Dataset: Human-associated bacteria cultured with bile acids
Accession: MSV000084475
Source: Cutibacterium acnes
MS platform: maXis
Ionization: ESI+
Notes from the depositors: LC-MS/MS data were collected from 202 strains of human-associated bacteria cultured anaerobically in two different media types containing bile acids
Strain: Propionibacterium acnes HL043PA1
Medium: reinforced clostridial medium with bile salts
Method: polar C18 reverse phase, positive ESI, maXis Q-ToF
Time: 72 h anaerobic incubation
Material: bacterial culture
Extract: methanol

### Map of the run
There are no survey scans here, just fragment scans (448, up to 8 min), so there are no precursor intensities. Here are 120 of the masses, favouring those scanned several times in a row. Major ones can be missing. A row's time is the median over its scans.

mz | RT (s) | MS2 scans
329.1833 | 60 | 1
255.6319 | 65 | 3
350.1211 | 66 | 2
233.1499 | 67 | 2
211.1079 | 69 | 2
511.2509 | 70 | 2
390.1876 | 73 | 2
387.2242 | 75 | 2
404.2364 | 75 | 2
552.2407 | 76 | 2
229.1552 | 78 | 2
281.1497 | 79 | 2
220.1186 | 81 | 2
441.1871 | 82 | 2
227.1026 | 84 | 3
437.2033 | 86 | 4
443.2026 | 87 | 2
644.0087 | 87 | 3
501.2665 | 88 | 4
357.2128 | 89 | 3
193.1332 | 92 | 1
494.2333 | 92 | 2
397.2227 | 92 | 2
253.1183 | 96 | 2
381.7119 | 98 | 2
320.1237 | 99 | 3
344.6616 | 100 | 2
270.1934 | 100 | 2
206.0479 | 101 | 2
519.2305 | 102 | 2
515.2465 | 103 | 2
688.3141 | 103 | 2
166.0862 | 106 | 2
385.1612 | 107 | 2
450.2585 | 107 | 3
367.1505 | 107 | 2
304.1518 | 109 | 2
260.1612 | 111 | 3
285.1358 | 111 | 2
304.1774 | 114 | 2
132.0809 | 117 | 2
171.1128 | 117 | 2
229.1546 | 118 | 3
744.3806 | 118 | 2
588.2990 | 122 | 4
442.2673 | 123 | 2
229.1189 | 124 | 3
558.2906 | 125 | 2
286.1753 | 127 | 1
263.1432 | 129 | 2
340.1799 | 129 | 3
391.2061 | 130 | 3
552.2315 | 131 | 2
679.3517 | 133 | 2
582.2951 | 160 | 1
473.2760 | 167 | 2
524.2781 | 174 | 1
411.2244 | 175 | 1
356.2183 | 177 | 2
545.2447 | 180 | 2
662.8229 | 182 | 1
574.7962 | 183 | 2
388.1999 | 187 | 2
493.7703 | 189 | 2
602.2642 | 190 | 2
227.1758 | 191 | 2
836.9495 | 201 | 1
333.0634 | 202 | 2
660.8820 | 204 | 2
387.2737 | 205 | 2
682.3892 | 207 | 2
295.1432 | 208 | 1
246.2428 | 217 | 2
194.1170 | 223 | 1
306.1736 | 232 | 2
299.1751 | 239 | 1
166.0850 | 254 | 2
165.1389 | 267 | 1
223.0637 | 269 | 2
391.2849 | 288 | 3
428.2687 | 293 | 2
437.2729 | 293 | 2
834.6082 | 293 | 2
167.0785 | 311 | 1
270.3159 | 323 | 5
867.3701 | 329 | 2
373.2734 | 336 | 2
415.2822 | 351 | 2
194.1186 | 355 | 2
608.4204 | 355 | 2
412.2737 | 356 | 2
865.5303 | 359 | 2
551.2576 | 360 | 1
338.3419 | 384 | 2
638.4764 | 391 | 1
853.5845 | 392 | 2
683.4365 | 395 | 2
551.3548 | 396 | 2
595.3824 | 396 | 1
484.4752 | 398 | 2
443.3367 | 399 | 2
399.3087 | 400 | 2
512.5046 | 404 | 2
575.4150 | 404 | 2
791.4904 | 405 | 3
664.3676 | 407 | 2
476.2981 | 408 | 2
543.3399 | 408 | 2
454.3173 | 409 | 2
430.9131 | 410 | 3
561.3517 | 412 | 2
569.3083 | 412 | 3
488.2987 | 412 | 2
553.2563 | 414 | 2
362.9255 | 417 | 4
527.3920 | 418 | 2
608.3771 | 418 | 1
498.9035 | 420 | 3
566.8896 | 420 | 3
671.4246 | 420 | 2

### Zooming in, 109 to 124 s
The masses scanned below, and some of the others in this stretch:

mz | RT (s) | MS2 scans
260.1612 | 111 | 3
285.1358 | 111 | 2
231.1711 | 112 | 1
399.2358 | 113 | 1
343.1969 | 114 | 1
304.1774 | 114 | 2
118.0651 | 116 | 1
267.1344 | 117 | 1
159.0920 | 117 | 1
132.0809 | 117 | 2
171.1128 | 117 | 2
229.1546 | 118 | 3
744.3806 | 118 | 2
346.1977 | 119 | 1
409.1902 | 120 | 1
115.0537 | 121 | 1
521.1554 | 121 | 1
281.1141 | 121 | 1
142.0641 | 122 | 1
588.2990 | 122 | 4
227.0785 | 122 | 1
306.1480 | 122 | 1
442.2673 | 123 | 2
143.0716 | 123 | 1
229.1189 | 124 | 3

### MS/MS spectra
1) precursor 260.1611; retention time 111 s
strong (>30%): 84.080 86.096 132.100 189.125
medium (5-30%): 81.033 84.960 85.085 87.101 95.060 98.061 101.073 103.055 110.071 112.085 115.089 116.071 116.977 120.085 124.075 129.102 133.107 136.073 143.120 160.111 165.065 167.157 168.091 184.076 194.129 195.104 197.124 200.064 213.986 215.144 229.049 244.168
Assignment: C11H22N3O4+; most likely C11H21N3O4 as [M+H]+. No structure assigned. Much of the strong signal is not assigned to this ion.

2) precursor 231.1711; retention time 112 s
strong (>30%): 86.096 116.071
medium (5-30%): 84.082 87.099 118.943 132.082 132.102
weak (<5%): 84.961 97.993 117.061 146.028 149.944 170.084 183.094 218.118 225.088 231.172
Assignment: C11H23N2O3+; most likely C11H22N2O3 as [M+H]+. No structure assigned. (p = 0.89). Likely class: Carboxylic acids and derivatives. This scan alone may not settle the call.
Fragment ions: 84.082 = C5H10N+ | 86.096 = C5H12N+ | 116.071 = C5H10NO2+ | 132.102 = C6H14NO2+ (C5H9NO lost) | 231.172 = C11H23N2O3+ (precursor)

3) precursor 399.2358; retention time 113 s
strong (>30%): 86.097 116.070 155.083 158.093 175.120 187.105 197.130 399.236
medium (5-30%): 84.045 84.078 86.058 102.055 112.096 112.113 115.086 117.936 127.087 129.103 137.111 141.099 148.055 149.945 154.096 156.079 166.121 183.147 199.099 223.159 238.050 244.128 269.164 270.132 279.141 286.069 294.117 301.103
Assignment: Composition C17H31N6O5+; not identified further. This scan alone may not settle the call. (p = 0.92).
Fragment ions: 84.045 = C4H6NO+ | 86.097 = C5H12N+ | 102.055 = C4H8NO2+ | 112.113 = C7H14N+ | 115.086 = C5H11N2O+ | 116.070 = C5H10NO2+ | 127.087 = C6H11N2O+ | 129.103 = C6H13N2O+ | 166.121 = C8H14N4+• | 244.128 = C10H18N3O4+ | 269.164 = C15H19N5+• | 270.132 = C11H18N4O4+• | 279.141 = C8H19N6O5+ | 399.236 = C17H31N6O5+ (precursor)

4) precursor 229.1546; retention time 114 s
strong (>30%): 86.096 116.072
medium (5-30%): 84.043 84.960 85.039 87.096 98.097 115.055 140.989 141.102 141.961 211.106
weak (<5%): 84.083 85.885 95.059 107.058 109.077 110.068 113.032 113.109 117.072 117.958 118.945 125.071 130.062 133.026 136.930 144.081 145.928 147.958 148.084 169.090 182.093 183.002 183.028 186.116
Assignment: C11H21N2O3+; most likely C11H20N2O3 as [M+H]+. No structure assigned. (p = 0.90).
Possible structures for C11H20N2O3 [M+H]+ (probability): Leucylproline, CC(C)CC(N)C(=O)N1CCCC1C(=O)O, p=14% | H-Ile-Pro-OH, CCC(C)C(N)C(=O)N1CCCC1C(=O)O, p=7% | CC(C)(C)C(N)C(=O)N1CCCC1C(=O)O, p=6% | none of these, p=73%
Fragment ions: 86.096 = C5H12N+ | 98.097 = C6H12N+ | 116.072 = C5H10NO2+ | 125.071 = C6H9N2O+ | 141.102 = C7H13N2O+ (C4H8O2 lost) | 144.081 = C10H10N+

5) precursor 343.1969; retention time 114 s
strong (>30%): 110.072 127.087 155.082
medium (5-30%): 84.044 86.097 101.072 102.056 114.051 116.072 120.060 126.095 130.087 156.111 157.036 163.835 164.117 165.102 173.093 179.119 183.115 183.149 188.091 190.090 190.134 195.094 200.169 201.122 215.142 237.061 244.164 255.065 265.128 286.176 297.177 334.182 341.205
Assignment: Ion formula probably C15H27N4O5+. This scan alone may not settle the call. (p = 0.75).
Fragment ions: 84.044 = C4H6NO+ | 86.097 = C5H12N+ | 110.072 = C5H8N3+ | 127.087 = C6H11N2O+ | 130.087 = C6H12NO2+ | 155.082 = C7H11N2O2+ | 157.036 = C4H5N4O3+ | 164.117 = C9H14N3+ | 165.102 = C9H13N2O+ | 183.149 = C10H19N2O+ | 188.091 = C8H14NO4+ | 190.134 = C11H16N3+ | 244.164 = C11H22N3O3+ (C4H5NO2 lost) | 265.128 = C12H17N4O3+ | 286.176 = C13H24N3O4+ (C2H3NO lost)

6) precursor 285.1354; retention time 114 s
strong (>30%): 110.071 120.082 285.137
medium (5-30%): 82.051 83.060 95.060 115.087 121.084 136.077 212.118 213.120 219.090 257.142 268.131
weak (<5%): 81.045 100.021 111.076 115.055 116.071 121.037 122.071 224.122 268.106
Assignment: [M+H]+ of C15H16N4O2; a weak lead is CYCLO(-HIS-PHE), O=C1NC(Cc2cnc[nH]2)C(=O)NC1Cc1ccccc1 or something close to it. (p = 0.67).
Fragment ions: 81.045 = C4H5N2+ | 83.060 = C4H7N2+ | 95.060 = C5H7N2+ | 110.071 = C5H8N3+ | 115.055 = C9H7+ | 115.087 = C5H11N2O+ | 116.071 = C5H10NO2+ | 136.077 = C8H10NO+ | 212.118 = C13H14N3+ (C2H3NO2 lost) | 285.137 = C15H17N4O2+ (precursor)

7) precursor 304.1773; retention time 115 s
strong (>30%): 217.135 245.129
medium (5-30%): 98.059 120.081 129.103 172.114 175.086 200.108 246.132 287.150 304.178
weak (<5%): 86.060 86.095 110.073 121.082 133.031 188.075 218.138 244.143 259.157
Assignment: Likely N=C(N)NCCCC1NC(=O)C(Cc2ccccc2)NC1=O or a close isomer (C15H21N5O2, [M+H]+). (p = 0.73).
Fragment ions: 86.095 = C5H12N+ | 98.059 = C5H8NO+ | 120.081 = C8H10N+ | 129.103 = C6H13N2O+ | 175.086 = C10H11N2O+ | 217.135 = C13H17N2O+ (C2H5N3O lost) | 244.143 = C14H18N3O+ (CH4N2O lost) | 245.129 = C14H17N2O2+ (CH5N3 lost) | 287.150 = C15H19N4O2+ (NH3 lost) | 304.178 = C15H22N5O2+ (precursor)

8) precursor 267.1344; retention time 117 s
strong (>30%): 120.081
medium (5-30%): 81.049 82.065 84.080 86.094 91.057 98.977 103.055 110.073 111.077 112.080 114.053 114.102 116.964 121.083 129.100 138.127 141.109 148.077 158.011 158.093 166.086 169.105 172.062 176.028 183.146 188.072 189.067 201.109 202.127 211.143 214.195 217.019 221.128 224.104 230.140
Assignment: Ion formula probably C13H19N2O4+. (p = 0.69). Likely class: Carboxylic acids and derivatives.
Possible structures for C13H18N2O4 [M+H]+ (probability): H-Thr-Phe-OH, CC(O)C(N)C(=O)NC(Cc1ccccc1)C(=O)O, p=19% | 2-(2-hydroxypropylcarbamoylamino)-3-phenylpropanoic acid, CC(O)CNC(=O)NC(Cc1ccccc1)C(=O)O, p=5% | none of these, p=76%
Fragment ions: 82.065 = C5H8N+ | 103.055 = C8H7+ | 120.081 = C8H10N+ | 138.127 = C9H16N+ | 166.086 = C9H12NO2+ | 211.143 = C11H19N2O2+ (C2O2 lost) | 221.128 = C12H17N2O2+ (CH2O2 lost)

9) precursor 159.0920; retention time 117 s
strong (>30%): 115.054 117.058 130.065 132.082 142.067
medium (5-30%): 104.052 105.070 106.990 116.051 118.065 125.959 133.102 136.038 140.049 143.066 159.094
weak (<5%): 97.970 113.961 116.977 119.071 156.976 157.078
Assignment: C10H11N2+; most likely C10H10N2 as [M+H]+. No structure assigned. This scan alone may not settle the call. (p = 0.88).
Possible structures for C10H10N2 [M+H]+ (probability): 1,2,3,4-tetrahydropyrrolo[2,3-b]indole, c1ccc2c3c([nH]c2c1)NCC3, p=35% | 3-(aziridin-2-yl)-1H-indole, c1ccc2c(C3CN3)c[nH]c2c1, p=13% | 2-(1H-indol-3-yl)ethanimine, N=CCc1c[nH]c2ccccc12, p=7% | none of these, p=45%
Fragment ions: 105.070 = C8H9+ (C2H2N2 lost) | 115.054 = C9H7+ (CH4N2 lost) | 117.058 = C8H7N+• | 118.065 = C8H8N+ (C2H3N lost) | 130.065 = C9H8N+ (CH3N lost)

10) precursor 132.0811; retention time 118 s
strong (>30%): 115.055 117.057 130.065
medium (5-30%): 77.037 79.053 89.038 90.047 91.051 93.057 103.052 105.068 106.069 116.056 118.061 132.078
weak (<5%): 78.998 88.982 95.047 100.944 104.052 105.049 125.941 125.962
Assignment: Composition C9H10N+; not identified further. This scan alone may not settle the call. (p = 0.98).
Fragment ions: 89.038 = C7H5+ (C2H5N lost) | 115.055 = C9H7+ (NH3 lost) | 117.057 = C8H7N+•

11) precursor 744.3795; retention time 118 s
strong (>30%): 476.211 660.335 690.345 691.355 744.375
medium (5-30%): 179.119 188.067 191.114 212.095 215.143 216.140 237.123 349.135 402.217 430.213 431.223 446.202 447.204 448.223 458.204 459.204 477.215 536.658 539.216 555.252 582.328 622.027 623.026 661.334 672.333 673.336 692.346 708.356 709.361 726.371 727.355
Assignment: Losses from the precursor: H2O to 726.371, 2 H2O to 708.356, 3 H2O to 690.345, C6H10O5 to 582.328. Ranked ion formulas (unconfirmed): C49H50N3O4+ 0.19. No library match.

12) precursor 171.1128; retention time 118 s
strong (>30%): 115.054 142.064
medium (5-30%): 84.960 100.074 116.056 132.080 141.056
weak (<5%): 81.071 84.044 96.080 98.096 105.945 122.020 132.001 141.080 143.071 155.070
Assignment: Ion formula probably C8H15N2O2+. Much of the strong signal is not assigned to this ion.

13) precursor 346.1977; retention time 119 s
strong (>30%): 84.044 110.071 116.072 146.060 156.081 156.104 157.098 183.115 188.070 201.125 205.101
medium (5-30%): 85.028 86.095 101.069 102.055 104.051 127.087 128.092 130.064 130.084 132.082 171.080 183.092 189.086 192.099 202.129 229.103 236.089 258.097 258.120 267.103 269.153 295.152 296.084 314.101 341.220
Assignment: Composition C15H28N3O6+; not identified further. This scan alone may not settle the call.

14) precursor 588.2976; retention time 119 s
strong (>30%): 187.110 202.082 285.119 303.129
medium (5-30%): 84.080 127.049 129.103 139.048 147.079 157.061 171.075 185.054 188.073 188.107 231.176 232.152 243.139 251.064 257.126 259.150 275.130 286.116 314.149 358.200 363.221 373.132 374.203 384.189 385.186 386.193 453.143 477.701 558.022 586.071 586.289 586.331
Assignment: Ion formula probably C24H42N7O10+. This scan alone may not settle the call. (p = 0.66).
Fragment ions: 84.080 = C5H10N+ | 157.061 = C6H9N2O3+ | 187.110 = C11H13N3+• | 188.107 = C12H14NO+ | 202.082 = C7H12N3O4+ | 232.152 = C7H18N7O2+ | 243.139 = C16H19O2+ | 259.150 = C9H19N6O3+ | 314.149 = C17H20N3O3+ | 373.132 = C9H21N6O10+ | 384.189 = C16H26N5O6+ | 385.186 = C19H29O8+ | 386.193 = C17H28N3O7+

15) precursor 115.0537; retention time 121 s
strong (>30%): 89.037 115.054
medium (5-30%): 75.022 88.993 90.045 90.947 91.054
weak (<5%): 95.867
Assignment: Ion formula probably C9H7+. This scan alone may not settle the call.

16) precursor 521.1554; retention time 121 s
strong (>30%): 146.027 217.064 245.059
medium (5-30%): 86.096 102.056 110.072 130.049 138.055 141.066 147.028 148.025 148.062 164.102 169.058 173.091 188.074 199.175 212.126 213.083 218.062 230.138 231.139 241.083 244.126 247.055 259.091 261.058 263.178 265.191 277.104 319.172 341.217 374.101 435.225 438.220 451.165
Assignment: By mass alone: 138.055 C7H8NO2+, 130.049 C5H8NO3+, 86.096 C5H12N+. No confident formula. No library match.

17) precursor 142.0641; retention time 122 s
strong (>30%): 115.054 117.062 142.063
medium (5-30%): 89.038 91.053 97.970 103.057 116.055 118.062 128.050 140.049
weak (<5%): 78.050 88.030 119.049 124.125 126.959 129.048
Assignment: Elutes with scan 9, and the two masses fit one molecule, C10H10N2, as [M+H]+ there and [M+H-NH3]+ here. Going by this scan only: Losses from the precursor: HCN to 115.054. By mass alone: 128.050 C9H6N+, 115.054 C9H7+, 89.038 C7H5+. No confident formula. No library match.

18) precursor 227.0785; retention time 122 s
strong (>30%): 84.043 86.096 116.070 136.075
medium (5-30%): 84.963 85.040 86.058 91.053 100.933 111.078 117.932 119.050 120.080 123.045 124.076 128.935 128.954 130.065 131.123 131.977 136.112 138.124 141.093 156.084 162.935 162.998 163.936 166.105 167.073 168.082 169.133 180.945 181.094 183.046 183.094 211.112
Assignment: Ion formula probably C11H12N2NaO2+. Another ion of the same compound would help confirm this. (p = 0.74).
Fragment ions: 85.040 = C3H5N2O+ | 91.053 = C7H7+ | 116.070 = C5H10NO2+ | 119.050 = C8H7O+ | 120.080 = C8H10N+ | 123.045 = C7H7O2+ | 124.076 = C7H10NO+ | 130.065 = C9H8N+ (C2H4NNaO2 lost) | 136.075 = C8H10NO+ (C3H2NNaO lost)

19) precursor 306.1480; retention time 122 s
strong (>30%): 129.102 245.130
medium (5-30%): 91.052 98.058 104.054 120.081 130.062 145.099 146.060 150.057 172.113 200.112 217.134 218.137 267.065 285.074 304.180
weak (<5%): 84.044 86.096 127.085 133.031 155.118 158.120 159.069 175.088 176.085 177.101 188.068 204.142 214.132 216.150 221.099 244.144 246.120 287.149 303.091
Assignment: Ion formula probably C12H24N3O4S+. This scan alone may not settle the call.

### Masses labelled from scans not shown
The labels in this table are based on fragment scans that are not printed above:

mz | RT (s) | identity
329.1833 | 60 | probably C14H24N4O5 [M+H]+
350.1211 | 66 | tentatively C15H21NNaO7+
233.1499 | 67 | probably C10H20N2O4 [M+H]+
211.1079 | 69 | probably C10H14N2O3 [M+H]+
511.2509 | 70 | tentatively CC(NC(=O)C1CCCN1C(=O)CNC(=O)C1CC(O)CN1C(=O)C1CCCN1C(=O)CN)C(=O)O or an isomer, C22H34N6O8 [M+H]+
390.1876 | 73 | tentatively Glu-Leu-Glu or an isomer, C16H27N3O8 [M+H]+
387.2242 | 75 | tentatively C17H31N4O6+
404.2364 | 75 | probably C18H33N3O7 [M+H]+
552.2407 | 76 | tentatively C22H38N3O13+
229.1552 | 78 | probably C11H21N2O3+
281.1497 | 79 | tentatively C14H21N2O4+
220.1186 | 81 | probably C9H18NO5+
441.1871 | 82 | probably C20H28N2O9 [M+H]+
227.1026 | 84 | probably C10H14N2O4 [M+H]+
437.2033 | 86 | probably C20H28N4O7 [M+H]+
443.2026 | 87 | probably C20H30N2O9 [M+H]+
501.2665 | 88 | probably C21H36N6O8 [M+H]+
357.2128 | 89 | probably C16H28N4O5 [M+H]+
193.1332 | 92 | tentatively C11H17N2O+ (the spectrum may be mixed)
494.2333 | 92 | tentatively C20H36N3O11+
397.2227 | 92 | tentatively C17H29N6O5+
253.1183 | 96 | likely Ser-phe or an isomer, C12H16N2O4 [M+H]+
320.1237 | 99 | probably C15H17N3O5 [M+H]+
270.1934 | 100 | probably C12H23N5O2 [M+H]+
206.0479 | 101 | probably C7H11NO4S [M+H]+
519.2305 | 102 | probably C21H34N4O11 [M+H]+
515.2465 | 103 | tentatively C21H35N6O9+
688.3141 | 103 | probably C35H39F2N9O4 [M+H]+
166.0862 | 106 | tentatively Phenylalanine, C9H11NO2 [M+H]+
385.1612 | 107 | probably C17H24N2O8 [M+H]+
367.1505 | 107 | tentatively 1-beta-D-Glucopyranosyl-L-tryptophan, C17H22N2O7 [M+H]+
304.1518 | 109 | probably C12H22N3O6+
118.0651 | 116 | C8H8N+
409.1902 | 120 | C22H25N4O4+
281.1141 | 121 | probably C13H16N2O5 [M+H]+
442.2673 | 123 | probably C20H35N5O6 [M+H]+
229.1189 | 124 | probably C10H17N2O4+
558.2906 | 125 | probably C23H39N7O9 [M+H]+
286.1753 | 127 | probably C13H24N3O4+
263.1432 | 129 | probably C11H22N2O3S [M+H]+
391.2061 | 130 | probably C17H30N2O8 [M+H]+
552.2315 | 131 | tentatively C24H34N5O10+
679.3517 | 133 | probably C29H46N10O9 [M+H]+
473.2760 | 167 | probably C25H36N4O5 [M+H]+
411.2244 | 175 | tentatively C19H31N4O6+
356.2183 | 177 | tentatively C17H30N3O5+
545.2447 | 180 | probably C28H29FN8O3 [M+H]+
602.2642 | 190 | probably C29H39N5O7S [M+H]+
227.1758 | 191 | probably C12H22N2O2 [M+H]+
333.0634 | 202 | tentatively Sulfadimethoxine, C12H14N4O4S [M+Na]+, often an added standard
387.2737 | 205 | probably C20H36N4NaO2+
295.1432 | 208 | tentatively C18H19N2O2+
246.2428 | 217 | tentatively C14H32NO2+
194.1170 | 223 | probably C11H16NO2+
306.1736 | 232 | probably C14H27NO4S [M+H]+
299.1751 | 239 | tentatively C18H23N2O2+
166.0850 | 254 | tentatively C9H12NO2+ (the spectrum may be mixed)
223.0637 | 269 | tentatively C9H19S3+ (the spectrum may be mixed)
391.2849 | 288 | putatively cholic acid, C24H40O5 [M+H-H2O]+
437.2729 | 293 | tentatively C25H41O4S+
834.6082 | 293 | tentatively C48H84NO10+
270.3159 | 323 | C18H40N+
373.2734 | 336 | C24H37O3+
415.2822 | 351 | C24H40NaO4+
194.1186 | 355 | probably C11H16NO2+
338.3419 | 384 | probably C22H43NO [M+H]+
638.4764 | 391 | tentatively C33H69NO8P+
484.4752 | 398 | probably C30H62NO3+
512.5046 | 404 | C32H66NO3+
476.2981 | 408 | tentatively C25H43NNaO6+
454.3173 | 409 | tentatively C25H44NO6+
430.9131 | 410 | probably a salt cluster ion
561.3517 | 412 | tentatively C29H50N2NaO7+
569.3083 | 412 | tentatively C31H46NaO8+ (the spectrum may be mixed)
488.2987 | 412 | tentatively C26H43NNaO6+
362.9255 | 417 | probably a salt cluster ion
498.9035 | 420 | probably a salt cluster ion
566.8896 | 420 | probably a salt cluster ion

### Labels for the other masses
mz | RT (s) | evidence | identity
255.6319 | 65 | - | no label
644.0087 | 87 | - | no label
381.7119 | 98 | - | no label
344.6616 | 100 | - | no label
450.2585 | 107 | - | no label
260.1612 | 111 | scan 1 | probably C11H21N3O4 [M+H]+ (the spectrum may be mixed)
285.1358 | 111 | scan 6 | tentatively CYCLO(-HIS-PHE) or an isomer, C15H16N4O2 [M+H]+
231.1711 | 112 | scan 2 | probably C11H22N2O3 [M+H]+
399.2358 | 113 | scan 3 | probably C17H31N6O5+
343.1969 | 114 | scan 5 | tentatively C15H27N4O5+
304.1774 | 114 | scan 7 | likely N=C(N)NCCCC1NC(=O)C(Cc2ccccc2)NC1=O or an isomer, C15H21N5O2 [M+H]+
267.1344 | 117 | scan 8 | tentatively C13H19N2O4+
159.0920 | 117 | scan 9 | probably C10H10N2 [M+H]+
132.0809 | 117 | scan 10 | probably C9H10N+
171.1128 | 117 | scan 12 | tentatively C8H15N2O2+ (the spectrum may be mixed)
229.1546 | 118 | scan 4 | probably C11H20N2O3 [M+H]+
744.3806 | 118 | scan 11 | no label
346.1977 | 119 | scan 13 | probably C15H28N3O6+
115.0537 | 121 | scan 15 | tentatively C9H7+
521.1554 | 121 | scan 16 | no label
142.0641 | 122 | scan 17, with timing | probably [M+H-NH3]+ of the molecule that gives 159.0920 (C10H10N2)
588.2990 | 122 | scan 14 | tentatively C24H42N7O10+
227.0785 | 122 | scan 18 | tentatively C11H12N2NaO2+
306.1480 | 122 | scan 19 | tentatively C12H24N3O4S+
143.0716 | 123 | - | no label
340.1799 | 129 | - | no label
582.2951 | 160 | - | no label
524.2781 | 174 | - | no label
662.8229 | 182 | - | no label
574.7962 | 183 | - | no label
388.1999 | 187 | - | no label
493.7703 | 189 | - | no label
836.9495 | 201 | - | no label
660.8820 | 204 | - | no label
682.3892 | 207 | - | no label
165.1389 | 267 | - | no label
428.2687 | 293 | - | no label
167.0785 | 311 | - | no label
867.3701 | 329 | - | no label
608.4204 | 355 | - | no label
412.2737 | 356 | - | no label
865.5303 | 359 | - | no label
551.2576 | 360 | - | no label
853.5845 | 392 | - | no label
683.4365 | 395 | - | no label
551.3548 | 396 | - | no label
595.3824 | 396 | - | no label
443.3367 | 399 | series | likely an ethoxylated polymer, in a series with steps of C2H4O
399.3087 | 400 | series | likely an ethoxylated polymer, in a series with steps of C2H4O
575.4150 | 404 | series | likely an ethoxylated polymer, in a series with steps of C2H4O
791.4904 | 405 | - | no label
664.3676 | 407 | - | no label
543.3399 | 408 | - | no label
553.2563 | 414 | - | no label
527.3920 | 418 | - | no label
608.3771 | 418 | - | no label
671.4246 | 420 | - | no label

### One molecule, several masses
- At 117 s, 2 masses probably come from one molecule, C10H10N2: 159.0920 [M+H]+ and 142.0641 [M+H-NH3]+.